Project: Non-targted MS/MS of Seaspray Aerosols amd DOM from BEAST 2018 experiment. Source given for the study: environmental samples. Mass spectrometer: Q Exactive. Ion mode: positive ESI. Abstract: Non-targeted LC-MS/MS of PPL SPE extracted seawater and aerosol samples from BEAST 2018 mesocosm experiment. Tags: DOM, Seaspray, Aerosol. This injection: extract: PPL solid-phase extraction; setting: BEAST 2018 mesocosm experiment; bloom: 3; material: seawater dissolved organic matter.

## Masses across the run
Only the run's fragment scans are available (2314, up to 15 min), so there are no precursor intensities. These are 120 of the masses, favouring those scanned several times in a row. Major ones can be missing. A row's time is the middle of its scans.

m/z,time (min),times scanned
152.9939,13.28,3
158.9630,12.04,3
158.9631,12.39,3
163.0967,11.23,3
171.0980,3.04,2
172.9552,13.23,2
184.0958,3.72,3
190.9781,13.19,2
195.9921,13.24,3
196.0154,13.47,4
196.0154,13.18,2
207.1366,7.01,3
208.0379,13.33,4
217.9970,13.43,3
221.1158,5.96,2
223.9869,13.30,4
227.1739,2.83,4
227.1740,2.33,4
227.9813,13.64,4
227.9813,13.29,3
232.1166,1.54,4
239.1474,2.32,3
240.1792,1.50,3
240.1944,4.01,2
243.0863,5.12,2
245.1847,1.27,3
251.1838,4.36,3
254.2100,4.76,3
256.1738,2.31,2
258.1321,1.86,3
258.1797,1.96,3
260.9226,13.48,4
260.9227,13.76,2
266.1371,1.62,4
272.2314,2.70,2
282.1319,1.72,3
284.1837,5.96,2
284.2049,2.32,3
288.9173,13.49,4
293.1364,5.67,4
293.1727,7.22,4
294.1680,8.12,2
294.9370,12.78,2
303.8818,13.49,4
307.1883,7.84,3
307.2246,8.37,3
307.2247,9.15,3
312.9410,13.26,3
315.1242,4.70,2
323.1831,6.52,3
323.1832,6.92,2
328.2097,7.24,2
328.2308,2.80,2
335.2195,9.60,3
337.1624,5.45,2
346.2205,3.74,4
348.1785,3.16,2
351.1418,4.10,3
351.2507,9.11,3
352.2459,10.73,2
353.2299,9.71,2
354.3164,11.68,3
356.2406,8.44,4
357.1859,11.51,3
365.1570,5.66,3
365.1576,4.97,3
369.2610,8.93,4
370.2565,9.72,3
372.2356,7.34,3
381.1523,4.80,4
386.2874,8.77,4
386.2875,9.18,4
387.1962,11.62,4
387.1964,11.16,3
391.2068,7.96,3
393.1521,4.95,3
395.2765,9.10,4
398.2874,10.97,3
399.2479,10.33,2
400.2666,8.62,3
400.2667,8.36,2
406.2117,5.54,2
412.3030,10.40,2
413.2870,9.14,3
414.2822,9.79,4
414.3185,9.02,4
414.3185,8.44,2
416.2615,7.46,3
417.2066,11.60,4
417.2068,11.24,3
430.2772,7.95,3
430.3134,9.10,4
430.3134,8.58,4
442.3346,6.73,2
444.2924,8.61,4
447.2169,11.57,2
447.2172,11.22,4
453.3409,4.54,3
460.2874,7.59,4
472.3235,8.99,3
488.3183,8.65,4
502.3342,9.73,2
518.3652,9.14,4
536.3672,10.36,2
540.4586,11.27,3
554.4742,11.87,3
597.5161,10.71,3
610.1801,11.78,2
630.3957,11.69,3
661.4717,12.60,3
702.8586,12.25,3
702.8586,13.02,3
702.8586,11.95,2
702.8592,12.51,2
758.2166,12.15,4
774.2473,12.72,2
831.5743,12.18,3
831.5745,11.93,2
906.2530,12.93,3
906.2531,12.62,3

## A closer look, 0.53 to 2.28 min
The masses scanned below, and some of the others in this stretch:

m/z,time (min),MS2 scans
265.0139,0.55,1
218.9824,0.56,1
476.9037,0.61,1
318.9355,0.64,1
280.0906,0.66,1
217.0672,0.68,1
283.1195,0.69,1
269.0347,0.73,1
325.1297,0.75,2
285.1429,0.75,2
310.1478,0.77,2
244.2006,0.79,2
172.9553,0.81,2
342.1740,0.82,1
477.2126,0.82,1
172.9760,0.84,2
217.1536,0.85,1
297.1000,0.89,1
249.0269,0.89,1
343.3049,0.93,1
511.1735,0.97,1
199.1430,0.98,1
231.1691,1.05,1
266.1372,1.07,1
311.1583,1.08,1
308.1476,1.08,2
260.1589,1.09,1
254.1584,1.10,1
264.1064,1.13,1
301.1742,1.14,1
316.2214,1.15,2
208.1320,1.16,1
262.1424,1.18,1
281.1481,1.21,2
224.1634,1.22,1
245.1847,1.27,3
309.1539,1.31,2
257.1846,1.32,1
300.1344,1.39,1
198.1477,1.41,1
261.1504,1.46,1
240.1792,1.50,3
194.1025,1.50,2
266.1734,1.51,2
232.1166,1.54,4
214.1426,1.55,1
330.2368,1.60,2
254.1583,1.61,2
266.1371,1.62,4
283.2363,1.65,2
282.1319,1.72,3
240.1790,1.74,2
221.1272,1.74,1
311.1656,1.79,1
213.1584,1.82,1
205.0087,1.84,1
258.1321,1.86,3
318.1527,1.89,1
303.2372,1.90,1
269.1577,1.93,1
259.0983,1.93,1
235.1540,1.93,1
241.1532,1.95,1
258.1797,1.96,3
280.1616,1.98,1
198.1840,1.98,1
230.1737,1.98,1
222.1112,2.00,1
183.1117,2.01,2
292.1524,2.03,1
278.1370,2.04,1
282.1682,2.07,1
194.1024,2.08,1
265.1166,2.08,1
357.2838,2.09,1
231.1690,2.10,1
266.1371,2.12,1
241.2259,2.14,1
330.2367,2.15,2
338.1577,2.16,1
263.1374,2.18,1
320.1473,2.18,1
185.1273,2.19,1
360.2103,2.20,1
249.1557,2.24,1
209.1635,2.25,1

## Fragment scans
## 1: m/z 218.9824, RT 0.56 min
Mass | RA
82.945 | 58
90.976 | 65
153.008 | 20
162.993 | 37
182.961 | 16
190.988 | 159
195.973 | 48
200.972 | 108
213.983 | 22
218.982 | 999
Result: Reads as inorganic or metal-containing ion. (p = 0.80)

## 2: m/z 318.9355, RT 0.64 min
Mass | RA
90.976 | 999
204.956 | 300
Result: Reads as inorganic or metal-containing ion. (p = 0.80)

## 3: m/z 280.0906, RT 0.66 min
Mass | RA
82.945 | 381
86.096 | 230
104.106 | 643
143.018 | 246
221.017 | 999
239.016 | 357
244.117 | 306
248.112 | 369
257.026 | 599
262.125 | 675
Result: Composition C8H20NNaO6P+; not identified further. This scan alone may not settle the call.

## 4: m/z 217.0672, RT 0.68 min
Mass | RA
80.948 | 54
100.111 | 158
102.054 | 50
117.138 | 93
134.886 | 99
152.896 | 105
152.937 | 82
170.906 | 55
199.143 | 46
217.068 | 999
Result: Best ion formula, uncertain: C7H14NaO6+. The call may need more than this one scan.

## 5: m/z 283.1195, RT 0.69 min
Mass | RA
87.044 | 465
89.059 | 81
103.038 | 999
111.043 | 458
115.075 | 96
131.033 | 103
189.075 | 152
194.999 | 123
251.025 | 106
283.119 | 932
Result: Low-mass fragments fit 115.075 C6H11O2+, 111.043 C6H7O2+, 103.038 C4H7O3+, 89.059 C4H9O2+, 87.044 C4H7O2+. Formula candidates: C11H23O6S+, score 0.43.

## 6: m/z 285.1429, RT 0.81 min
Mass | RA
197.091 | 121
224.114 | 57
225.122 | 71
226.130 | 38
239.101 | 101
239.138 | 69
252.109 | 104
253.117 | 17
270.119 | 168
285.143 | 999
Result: Likely Palythene, CC=CNC1=C(OC)C(=NCC(=O)O)CC(O)(CO)C1 (C13H20N2O5, [M+H]+). (p = 0.76).
Assigned peaks:
- 285.143 precursor
- 270.119 C12H18N2O5+•
- 253.117 C12H17N2O4+ (loss of CH4O)
- 252.109 C12H16N2O4+•
- 239.138 C12H19N2O3+ (loss of CH2O2)
- 239.101 C11H15N2O4+ (loss of C2H6O)
- 226.130 C11H18N2O3+•
- 225.122 C11H17N2O3+ (piece *N=C1CC(O)(CO)CC(NC=CC)=C1OC)
- 224.114 C11H16N2O3+•
- 197.091 C9H13N2O3+ (loss of C4H8O2)
Ranked candidates for C13H20N2O5 [M+H]+:
- Palythene, CC=CNC1=C(OC)C(=NCC(=O)O)CC(O)(CO)C1 (0.76)
- something else (0.24)

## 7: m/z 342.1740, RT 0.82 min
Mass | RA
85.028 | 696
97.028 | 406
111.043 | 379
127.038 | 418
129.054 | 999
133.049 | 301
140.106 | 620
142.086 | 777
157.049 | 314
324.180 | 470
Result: Low-mass fragments fit 157.049 C7H9O4+, 142.086 C7H12NO2+, 140.106 C8H14NO+, 133.049 C5H9O4+, 129.054 C6H9O3+, 127.038 C6H7O3+, 111.043 C6H7O2+, 97.028 C5H5O2+, 85.028 C4H5O2+. Formula candidates: C13H28NO9+, score 0.36.

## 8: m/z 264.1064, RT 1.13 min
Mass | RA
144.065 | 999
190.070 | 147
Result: Ion C10H18NO7+, likely [M+H]+ of C10H17NO7; structure open. (p = 0.78).
Assigned peaks:
- 190.070 C7H12NO5+ (loss of C3H6O2)
- 144.065 C6H10NO3+ (loss of C4H8O4)
Ranked candidates for C10H17NO7 [M+H]+:
- CC(O)C(NC(CCCC(=O)O)C(=O)O)C(=O)O (0.10)
- 2-acetamido-5-(2,3-dihydroxypropoxy)-5-oxopentanoic acid, CC(=O)NC(CCC(=O)OCC(O)CO)C(=O)O (0.08)
- something else (0.82)

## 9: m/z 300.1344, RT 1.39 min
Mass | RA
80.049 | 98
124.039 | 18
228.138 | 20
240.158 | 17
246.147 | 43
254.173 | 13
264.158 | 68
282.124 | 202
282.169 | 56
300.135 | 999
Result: Composition C15H23ClNO3+; not identified further. (p = 0.91).
Assigned peaks:
- 300.135 precursor
- 282.124 C15H21ClNO2+ (loss of H2O)
- 264.158 C15H22NO3+ (loss of HCl)
- 246.147 C15H20NO2+
- 240.158 C13H22NO3+ (loss of C2HCl)
- 228.138 C15H18NO+
- 124.039 C6H6NO2+ (loss of C9H17ClO)
- 80.049 C5H6N+

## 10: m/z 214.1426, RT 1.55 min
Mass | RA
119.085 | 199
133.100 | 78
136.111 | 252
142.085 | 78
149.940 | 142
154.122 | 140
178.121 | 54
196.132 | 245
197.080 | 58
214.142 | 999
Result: Ion C11H20NO3+, likely [M+H]+ of C11H19NO3; structure open. (p = 0.80).
Assigned peaks:
- 214.142 precursor
- 196.132 C11H18NO2+ (loss of H2O)
- 178.121 C11H16NO+ (loss of 2 H2O)
- 154.122 C9H16NO+ (loss of C2H4O2)
- 142.085 C7H12NO2+ (loss of C4H8O)
- 136.111 C9H14N+ (loss of C2H6O3)
- 133.100 C10H13+
- 119.085 C9H11+

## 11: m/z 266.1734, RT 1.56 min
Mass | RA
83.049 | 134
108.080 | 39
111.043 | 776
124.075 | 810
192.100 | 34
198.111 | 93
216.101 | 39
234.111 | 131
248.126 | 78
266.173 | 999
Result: Composition C15H24NO3+; not identified further. (p = 0.99).
Assigned peaks:
- 266.173 precursor
- 198.111 C10H16NO3+ (loss of C5H8)
- 192.100 C11H14NO2+ (loss of C4H10O)
- 124.075 C7H10NO+ (loss of C8H14O2)
- 111.043 C6H7O2+ (loss of C9H17NO)
- 108.080 C7H10N+ (loss of C8H14O3)
- 83.049 C5H7O+ (loss of C10H17NO2)

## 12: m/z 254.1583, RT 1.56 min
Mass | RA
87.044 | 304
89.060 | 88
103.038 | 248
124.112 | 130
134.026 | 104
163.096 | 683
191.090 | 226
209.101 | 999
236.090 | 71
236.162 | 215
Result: Ion C10H24NO6+, likely [M+NH4]+ of C10H20O6; structure open. (p = 0.92).
Assigned peaks:
- 209.101 C8H17O6+ (loss of C2H7N)
- 191.090 C8H15O5+
- 163.096 C7H15O4+ (loss of C3H9NO2)
- 103.038 C4H7O3+
- 89.060 C4H9O2+ (loss of C6H15NO4)
- 87.044 C4H7O2+
Ranked candidates for C10H20O6 [M+NH4]+:
- ethyl 2-[2-[2-(2-hydroxyethoxy)ethoxy]ethoxy]acetate, CCOC(=O)COCCOCCOCCO (0.23)
- something else (0.77)

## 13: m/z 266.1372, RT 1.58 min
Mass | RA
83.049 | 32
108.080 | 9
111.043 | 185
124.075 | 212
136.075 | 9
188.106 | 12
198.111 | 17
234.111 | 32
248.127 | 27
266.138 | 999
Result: Composition C14H20NO4+; not identified further. (p = 0.99).
Assigned peaks:
- 266.138 precursor
- 248.127 C14H18NO3+ (loss of H2O)
- 234.111 C13H16NO3+ (loss of CH4O)
- 198.111 C10H16NO3+ (loss of C4H4O)
- 188.106 C12H14NO+ (loss of C2H6O3)
- 136.075 C8H10NO+ (loss of C6H10O3)
- 124.075 C7H10NO+ (loss of C7H10O3)
- 111.043 C6H7O2+ (loss of C8H13NO2)
- 108.080 C7H10N+ (loss of C7H10O4)
- 83.049 C5H7O+ (loss of C9H13NO3)

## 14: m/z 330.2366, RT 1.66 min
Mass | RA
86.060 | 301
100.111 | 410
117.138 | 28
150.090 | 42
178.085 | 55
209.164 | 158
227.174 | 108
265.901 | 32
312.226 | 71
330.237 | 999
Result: Composition C16H32N3O4+; not identified further. (p = 0.99).
Assigned peaks:
- 330.237 precursor
- 312.226 C16H30N3O3+ (loss of H2O)
- 227.174 C12H23N2O2+ (loss of C4H9NO2)
- 209.164 C12H21N2O+ (loss of C4H11NO3)
- 178.085 C10H12NO2+
- 150.090 C9H12NO+
- 117.138 C6H17N2+
- 100.111 C6H14N+
- 86.060 C4H8NO+

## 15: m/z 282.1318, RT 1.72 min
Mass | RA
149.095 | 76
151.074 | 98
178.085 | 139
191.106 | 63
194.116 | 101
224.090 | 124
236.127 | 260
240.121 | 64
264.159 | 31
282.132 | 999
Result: Ion C14H20NO5+, likely [M+H]+ of C14H19NO5; structure open. (p = 0.95). Likely class: Carboxylic acids and derivatives.
Assigned peaks:
- 282.132 precursor
- 240.121 C12H18NO4+ (loss of C2H2O)
- 236.127 C13H18NO3+ (loss of CH2O2)
- 224.090 C11H14NO4+ (loss of C3H6O)
- 194.116 C11H16NO2+ (loss of C3H4O3)
- 191.106 C12H15O2+ (loss of C2H5NO3)
- 178.085 C10H12NO2+ (loss of C4H8O3)
- 151.074 C9H11O2+ (loss of C5H9NO3)
- 149.095 C10H13O+ (loss of C4H7NO4)
Ranked candidates for C14H19NO5 [M+H]+:
- CC(=O)C=CC=C(C)C1CNC(C(=O)O)C1CC(=O)O (in silico) (0.22)
- something else (0.78)

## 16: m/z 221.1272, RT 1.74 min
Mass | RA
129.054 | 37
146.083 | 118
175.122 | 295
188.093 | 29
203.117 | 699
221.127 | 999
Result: Ion C12H17N2O2+, likely [M+H]+ of C12H16N2O2; structure open. (p = 0.87).
Assigned peaks:
- 221.127 precursor
- 203.117 C12H15N2O+ (loss of H2O)
- 175.122 C11H15N2+ (loss of CH2O2)
- 146.083 C9H10N2+•

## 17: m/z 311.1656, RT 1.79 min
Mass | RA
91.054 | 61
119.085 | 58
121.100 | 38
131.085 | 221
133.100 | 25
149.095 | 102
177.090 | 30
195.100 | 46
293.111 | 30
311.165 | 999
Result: Formula candidates: C17H27O3S+, score 0.78. Under C17H27O3S+: fragment formulas: 195.100 C11H15O3+, 177.090 C11H13O2+, 149.095 C10H13O+, 133.100 C10H13+, 131.085 C10H11+, 121.100 C9H13+, 119.085 C9H11+, 91.054 C7H7+.

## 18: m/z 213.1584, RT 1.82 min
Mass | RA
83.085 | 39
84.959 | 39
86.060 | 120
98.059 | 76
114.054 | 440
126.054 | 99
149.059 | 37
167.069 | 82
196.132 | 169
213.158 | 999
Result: Composition C11H21N2O2+; not identified further. (p = 1.00).
Assigned peaks:
- 213.158 precursor
- 196.132 C11H18NO2+ (loss of NH3)
- 126.054 C6H8NO2+ (loss of C5H13N)
- 114.054 C5H8NO2+ (loss of C6H13N)
- 98.059 C5H8NO+ (loss of C6H13NO)
- 86.060 C4H8NO+ (loss of C7H13NO)
- 83.085 C6H11+ (loss of C5H10N2O2)

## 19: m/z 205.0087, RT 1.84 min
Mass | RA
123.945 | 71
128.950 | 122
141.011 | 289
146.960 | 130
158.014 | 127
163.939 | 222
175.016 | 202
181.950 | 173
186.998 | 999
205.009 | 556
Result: Best ion formula, uncertain: C6H9N2O2S2+. (p = 0.82).
Assigned peaks:
- 205.009 precursor
- 186.998 C6H7N2OS2+ (loss of H2O)
- 158.014 C5H6N2O2S+•
- 141.011 C5H5N2OS+ (loss of CH4OS)

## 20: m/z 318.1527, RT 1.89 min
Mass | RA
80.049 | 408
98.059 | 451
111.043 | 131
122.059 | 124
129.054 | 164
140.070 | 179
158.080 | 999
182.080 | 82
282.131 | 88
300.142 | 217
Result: Ion C14H24NO7+, likely [M+H]+ of C14H23NO7; structure open. (p = 0.75).
Assigned peaks:
- 300.142 C14H22NO6+ (loss of H2O)
- 282.131 C14H20NO5+ (loss of 2 H2O)
- 182.080 C9H12NO3+ (loss of C5H12O4)
- 158.080 C7H12NO3+ (loss of C7H12O4)
- 140.070 C7H10NO2+ (loss of C7H14O5)
- 129.054 C6H9O3+ (loss of C8H15NO4)
- 122.059 C7H8NO+ (loss of C7H16O6)
- 111.043 C6H7O2+
- 98.059 C5H8NO+
- 80.049 C5H6N+

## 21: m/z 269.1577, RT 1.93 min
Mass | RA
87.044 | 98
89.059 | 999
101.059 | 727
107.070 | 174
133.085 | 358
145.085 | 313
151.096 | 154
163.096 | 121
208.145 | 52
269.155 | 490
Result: Ion C11H25O7+, likely [M+H]+ of C11H24O7; structure open. (p = 0.97). Likely class: Glycerolipids.
Assigned peaks:
- 269.155 precursor
- 163.096 C7H15O4+ (loss of C4H10O3)
- 151.096 C6H15O4+ (loss of C5H10O3)
- 145.085 C7H13O3+
- 133.085 C6H13O3+ (loss of C5H12O4)
- 107.070 C4H11O3+ (loss of C7H14O4)
- 101.059 C5H9O2+
- 89.059 C4H9O2+ (loss of C7H16O5)
- 87.044 C4H7O2+
Ranked candidates for C11H24O7 [M+H]+:
- 1,3-bis[2-(2-hydroxyethoxy)ethoxy]propan-2-ol, OCCOCCOCC(O)COCCOCCO (0.15)
- OCCOCCOCCOCC(O)COCCO (in silico) (0.08)
- OCCOCCOCCOCCOCC(O)CO (0.08)
- 2-[2-[1,3-bis(2-hydroxyethoxy)propan-2-yloxy]ethoxy]ethanol, OCCOCCOC(COCCO)COCCO (0.04)
- something else (0.65)

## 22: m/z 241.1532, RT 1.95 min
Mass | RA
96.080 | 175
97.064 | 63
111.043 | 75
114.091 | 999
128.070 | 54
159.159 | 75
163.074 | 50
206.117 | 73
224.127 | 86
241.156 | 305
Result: Composition C12H21N2O3+; not identified further. (p = 1.00).
Assigned peaks:
- 224.127 C12H18NO3+ (loss of NH3)
- 206.117 C12H16NO2+ (loss of H2O + NH3)
- 163.074 C10H11O2+
- 128.070 C6H10NO2+ (loss of C6H11NO)
- 114.091 C6H12NO+ (loss of C6H9NO2)
- 111.043 C6H7O2+ (loss of C6H14N2O)
- 97.064 C6H9O+ (loss of C6H12N2O2)
- 96.080 C6H10N+ (loss of C6H11NO3)

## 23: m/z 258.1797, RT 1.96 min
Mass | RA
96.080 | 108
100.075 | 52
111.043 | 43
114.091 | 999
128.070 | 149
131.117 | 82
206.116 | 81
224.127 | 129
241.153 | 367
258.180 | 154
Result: Composition C12H24N3O3+; not identified further. (p = 1.00).
Assigned peaks:
- 258.180 precursor
- 241.153 C12H21N2O3+ (loss of NH3)
- 131.117 C6H15N2O+ (loss of C6H9NO2)
- 128.070 C6H10NO2+ (loss of C6H14N2O)
- 114.091 C6H12NO+ (loss of C6H12N2O2)
- 111.043 C6H7O2+ (loss of C6H17N3O)
- 100.075 C5H10NO+ (loss of C7H14N2O2)
- 96.080 C6H10N+ (loss of C6H14N2O3)

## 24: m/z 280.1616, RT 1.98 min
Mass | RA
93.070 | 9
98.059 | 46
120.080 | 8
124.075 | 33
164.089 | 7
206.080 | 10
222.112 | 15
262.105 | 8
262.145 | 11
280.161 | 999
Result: Ion C12H23N3NaO3+, likely [M+Na]+ of C12H23N3O3; structure open. This ion alone may not settle the call. (p = 0.90).
Assigned peaks:
- 280.161 precursor
- 124.075 C7H10NO+ (loss of C5H13N2NaO2)
- 120.080 C8H10N+
- 98.059 C5H8NO+ (loss of C7H15N2NaO2)
- 93.070 C7H9+ (loss of C5H14N3NaO3)

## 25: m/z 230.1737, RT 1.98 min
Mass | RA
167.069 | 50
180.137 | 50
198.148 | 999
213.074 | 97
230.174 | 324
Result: Composition C12H24NO3+; not identified further. (p = 0.99).
Assigned peaks:
- 230.174 precursor
- 198.148 C11H20NO2+ (loss of CH4O)
- 180.137 C11H18NO+

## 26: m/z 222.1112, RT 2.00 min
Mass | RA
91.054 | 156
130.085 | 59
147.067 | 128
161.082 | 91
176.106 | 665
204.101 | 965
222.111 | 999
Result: Composition C12H16NO3+; not identified further. (p = 1.00).
Assigned peaks:
- 222.111 precursor
- 204.101 C12H14NO2+ (loss of H2O)
- 176.106 C11H14NO+ (loss of CH2O2)
- 147.067 C9H9NO+•
- 130.085 C6H12NO2+ (loss of C6H4O)
- 91.054 C7H7+ (loss of C5H9NO3)

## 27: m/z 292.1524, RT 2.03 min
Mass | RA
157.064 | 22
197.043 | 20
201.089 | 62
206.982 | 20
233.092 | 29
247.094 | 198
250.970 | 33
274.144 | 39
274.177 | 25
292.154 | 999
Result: Best ion formula, uncertain: C16H22NO4+. (p = 0.78).
Assigned peaks:
- 292.154 precursor
- 247.094 C14H15O4+ (loss of C2H7N)
- 201.089 C13H13O2+ (loss of C3H9NO2)
- 157.064 C11H9O+ (loss of C5H13NO3)

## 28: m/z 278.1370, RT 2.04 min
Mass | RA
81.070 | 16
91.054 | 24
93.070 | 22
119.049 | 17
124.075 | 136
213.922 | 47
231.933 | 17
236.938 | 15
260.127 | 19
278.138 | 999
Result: Composition C15H20NO4+; not identified further. (p = 1.00).
Assigned peaks:
- 278.138 precursor
- 260.127 C15H18NO3+ (loss of H2O)
- 124.075 C7H10NO+ (loss of C8H10O3)
- 119.049 C8H7O+ (loss of C7H13NO3)
- 93.070 C7H9+ (loss of C8H11NO4)
- 91.054 C7H7+ (loss of C8H13NO4)
- 81.070 C6H9+ (loss of C9H11NO4)

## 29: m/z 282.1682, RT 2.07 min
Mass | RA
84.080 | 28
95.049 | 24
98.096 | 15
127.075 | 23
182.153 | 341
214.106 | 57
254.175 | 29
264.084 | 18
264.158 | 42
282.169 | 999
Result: Composition C15H24NO4+; not identified further. (p = 0.98).
Assigned peaks:
- 282.169 precursor
- 264.158 C15H22NO3+ (loss of H2O)
- 214.106 C10H16NO4+ (loss of C5H8)
- 182.153 C11H20NO+ (loss of C4H4O3)
- 127.075 C7H11O2+ (loss of C8H13NO2)
- 98.096 C6H12N+ (loss of C9H12O4)
- 95.049 C6H7O+ (loss of C9H17NO3)
- 84.080 C5H10N+ (loss of C10H14O4)

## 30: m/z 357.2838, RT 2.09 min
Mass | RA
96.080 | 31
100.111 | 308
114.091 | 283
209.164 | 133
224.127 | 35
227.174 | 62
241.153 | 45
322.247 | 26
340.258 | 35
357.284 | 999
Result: Ion C18H37N4O3+, likely [M+H]+ of C18H36N4O3; structure open. (p = 0.96).
Assigned peaks:
- 357.284 precursor
- 340.258 C18H34N3O3+ (loss of NH3)
- 322.247 C18H32N3O2+ (loss of H2O + NH3)
- 241.153 C12H21N2O3+ (loss of C6H16N2)
- 227.174 C12H23N2O2+ (loss of C6H14N2O)
- 209.164 C12H21N2O+ (loss of C6H16N2O2)
- 114.091 C6H12NO+
- 100.111 C6H14N+
- 96.080 C6H10N+

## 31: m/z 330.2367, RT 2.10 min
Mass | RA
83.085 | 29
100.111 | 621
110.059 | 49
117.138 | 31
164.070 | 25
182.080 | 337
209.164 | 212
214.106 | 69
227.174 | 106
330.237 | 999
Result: Ion C16H32N3O4+, likely [M+H]+ of C16H31N3O4; structure open. (p = 0.77).
Assigned peaks:
- 330.237 precursor
- 227.174 C12H23N2O2+ (loss of C4H9NO2)
- 214.106 C10H16NO4+ (loss of C6H16N2)
- 209.164 C12H21N2O+ (loss of C4H11NO3)
- 164.070 C9H10NO2+
- 117.138 C6H17N2+
- 110.059 C6H8NO+
- 100.111 C6H14N+
- 83.085 C6H11+

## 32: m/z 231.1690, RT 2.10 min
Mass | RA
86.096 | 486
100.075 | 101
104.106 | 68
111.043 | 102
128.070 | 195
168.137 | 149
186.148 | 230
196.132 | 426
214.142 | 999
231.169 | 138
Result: Ion C11H23N2O3+, likely [M+H]+ of C11H22N2O3; structure open. (p = 0.73).
Assigned peaks:
- 231.169 precursor
- 214.142 C11H20NO3+ (loss of NH3)
- 196.132 C11H18NO2+ (loss of H2O + NH3)
- 186.148 C10H20NO2+ (loss of CH3NO)
- 168.137 C10H18NO+ (loss of CH5NO2)
- 128.070 C6H10NO2+ (loss of C5H13NO)
- 111.043 C6H7O2+
- 104.106 C5H14NO+ (loss of C6H9NO2)
- 100.075 C5H10NO+ (loss of C6H13NO2)
- 86.096 C5H12N+ (loss of C6H11NO3)
Ranked candidates for C11H22N2O3 [M+H]+:
- NC(=O)CCCCC(=O)NCCCCCO (in silico) (0.14)
- something else (0.86)

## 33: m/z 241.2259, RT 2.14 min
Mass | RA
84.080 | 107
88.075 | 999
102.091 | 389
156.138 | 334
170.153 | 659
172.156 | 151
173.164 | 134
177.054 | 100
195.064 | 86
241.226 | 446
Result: Composition C14H29N2O+; not identified further. (p = 0.93).
Assigned peaks:
- 241.226 precursor
- 173.164 C9H21N2O+ (loss of C5H8)
- 170.153 C10H20NO+ (loss of C4H9N)
- 156.138 C9H18NO+ (loss of C5H11N)
- 102.091 C5H12NO+ (loss of C9H17N)
- 88.075 C4H10NO+ (loss of C10H19N)
- 84.080 C5H10N+ (loss of C9H19NO)

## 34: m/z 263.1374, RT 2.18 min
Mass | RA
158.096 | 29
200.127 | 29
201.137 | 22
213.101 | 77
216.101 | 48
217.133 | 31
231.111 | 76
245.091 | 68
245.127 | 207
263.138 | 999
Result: Composition C14H19N2O3+; not identified further. (p = 0.99).
Assigned peaks:
- 263.138 precursor
- 245.127 C14H17N2O2+ (loss of H2O)
- 231.111 C13H15N2O2+ (loss of CH4O)
- 217.133 C13H17N2O+ (loss of CH2O2)
- 216.101 C13H14NO2+ (loss of CH5NO)
- 213.101 C13H13N2O+
- 201.137 C13H17N2+ (loss of CH2O3)
- 158.096 C11H12N+ (loss of C3H7NO3)

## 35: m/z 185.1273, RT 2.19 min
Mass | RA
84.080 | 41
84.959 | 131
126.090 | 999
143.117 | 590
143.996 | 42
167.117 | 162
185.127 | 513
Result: Ion C9H17N2O2+, likely [M+H]+ of C9H16N2O2; structure open. (p = 0.93).
Assigned peaks:
- 185.127 precursor
- 167.117 C9H15N2O+ (loss of H2O)
- 143.117 C7H15N2O+ (loss of C2H2O)
- 126.090 C7H12NO+ (loss of C2H5NO)
- 84.080 C5H10N+ (loss of C4H7NO2)

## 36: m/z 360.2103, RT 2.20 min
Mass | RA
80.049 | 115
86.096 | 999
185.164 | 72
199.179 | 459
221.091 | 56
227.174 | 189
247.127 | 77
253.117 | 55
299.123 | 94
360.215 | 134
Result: Ion C16H30N3O6+, likely [M+H]+ of C16H29N3O6; structure open. (p = 0.94).
Assigned peaks:
- 247.127 C10H19N2O5+ (loss of C6H11NO)
- 227.174 C12H23N2O2+ (loss of C4H7NO4)
- 199.179 C11H23N2O+ (loss of C5H7NO5)
- 185.164 C10H21N2O+ (loss of C6H9NO5)
- 86.096 C5H12N+
- 80.049 C5H6N+
Ranked candidates for C16H29N3O6 [M+H]+:
- Ile-Ile-Asp, CCC(C)C(N)C(=O)NC(C(=O)NC(CC(=O)O)C(=O)O)C(C)CC (0.11)
- Ile-Leu-Asp, CCC(C)C(N)C(=O)NC(CC(C)C)C(=O)NC(CC(=O)O)C(=O)O (0.09)
- Leu-Ile-Asp, CCC(C)C(NC(=O)C(N)CC(C)C)C(=O)NC(CC(=O)O)C(=O)O (0.08)
- Leu-Leu-Asp, CC(C)CC(N)C(=O)NC(CC(C)C)C(=O)NC(CC(=O)O)C(=O)O (0.06)
- something else (0.66)

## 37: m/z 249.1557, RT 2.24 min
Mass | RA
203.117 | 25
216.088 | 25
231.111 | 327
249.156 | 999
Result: Composition C12H22N2NaO2+; not identified further. This ion alone may not settle the call.

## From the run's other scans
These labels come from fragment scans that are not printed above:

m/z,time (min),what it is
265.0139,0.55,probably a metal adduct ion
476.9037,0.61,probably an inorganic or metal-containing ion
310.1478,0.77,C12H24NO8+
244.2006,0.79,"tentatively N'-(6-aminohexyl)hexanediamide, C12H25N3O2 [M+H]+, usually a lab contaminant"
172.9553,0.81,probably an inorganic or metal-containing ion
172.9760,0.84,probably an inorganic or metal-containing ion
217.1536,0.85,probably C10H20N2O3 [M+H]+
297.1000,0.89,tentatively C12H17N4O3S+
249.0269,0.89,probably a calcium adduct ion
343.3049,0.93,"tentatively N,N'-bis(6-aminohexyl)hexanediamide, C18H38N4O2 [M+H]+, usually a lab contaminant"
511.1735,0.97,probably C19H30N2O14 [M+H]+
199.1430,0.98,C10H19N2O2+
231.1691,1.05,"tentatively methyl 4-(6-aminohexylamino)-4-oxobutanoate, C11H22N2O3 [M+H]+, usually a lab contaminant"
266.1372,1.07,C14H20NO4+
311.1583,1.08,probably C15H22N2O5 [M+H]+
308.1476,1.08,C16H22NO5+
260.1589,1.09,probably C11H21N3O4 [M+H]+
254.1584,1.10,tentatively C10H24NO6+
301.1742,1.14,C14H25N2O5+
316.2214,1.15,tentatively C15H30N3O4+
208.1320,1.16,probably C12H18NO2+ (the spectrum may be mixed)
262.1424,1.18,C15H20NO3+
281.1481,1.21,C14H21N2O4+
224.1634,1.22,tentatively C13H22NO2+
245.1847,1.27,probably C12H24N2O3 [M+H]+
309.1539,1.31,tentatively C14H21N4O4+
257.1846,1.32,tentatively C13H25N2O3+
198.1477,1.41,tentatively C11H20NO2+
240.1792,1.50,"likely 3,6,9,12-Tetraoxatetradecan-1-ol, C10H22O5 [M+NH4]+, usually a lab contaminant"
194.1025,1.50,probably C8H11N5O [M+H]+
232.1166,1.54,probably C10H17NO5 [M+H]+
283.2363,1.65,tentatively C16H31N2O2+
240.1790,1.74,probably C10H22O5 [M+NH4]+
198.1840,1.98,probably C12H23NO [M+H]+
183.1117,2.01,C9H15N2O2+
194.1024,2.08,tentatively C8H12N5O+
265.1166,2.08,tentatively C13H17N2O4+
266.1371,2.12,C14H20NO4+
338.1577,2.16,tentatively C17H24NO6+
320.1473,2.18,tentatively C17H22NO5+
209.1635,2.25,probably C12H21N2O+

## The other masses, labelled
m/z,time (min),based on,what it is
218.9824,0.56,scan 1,probably an inorganic or metal-containing ion
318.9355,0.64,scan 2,probably an inorganic or metal-containing ion
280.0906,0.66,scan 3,probably C8H20NNaO6P+
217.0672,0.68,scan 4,tentatively C7H14NaO6+
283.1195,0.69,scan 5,unassigned
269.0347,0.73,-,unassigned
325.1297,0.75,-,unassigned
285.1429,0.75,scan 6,"likely Palythene, C13H20N2O5 [M+H]+"
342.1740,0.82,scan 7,unassigned
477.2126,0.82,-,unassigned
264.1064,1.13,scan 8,probably C10H17NO7 [M+H]+
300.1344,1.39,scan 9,C15H23ClNO3+
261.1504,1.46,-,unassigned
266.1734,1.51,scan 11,C15H24NO3+
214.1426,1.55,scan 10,probably C11H19NO3 [M+H]+
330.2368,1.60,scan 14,C16H32N3O4+
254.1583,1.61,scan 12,probably C10H20O6 [M+NH4]+
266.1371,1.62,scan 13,C14H20NO4+
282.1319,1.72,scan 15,probably C14H19NO5 [M+H]+
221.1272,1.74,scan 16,probably C12H16N2O2 [M+H]+
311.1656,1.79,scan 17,unassigned
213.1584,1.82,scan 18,C11H21N2O2+
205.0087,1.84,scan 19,tentatively C6H9N2O2S2+
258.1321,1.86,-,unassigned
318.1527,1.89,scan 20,probably C14H23NO7 [M+H]+
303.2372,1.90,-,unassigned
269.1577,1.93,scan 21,probably C11H24O7 [M+H]+
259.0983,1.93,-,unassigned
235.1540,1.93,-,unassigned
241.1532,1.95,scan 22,C12H21N2O3+
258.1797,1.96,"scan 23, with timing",probably [M+H]+ of the molecule that gives 280.1616 (C12H23N3O3)
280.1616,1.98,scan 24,probably C12H23N3O3 [M+Na]+
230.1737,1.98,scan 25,C12H24NO3+
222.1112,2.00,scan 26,C12H16NO3+
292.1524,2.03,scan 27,tentatively C16H22NO4+
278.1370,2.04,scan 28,C15H20NO4+
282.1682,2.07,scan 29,C15H24NO4+
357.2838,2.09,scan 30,probably C18H36N4O3 [M+H]+
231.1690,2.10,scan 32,probably C11H22N2O3 [M+H]+
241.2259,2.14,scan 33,C14H29N2O+
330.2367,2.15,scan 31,probably C16H31N3O4 [M+H]+
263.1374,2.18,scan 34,C14H19N2O3+
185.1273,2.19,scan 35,probably C9H16N2O2 [M+H]+
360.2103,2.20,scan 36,probably C16H29N3O6 [M+H]+
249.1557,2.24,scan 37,probably C12H22N2NaO2+

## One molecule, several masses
- At 1.98 min, 2 masses probably come from one molecule, C12H23N3O3: 280.1616 [M+Na]+ and 258.1797 [M+H]+.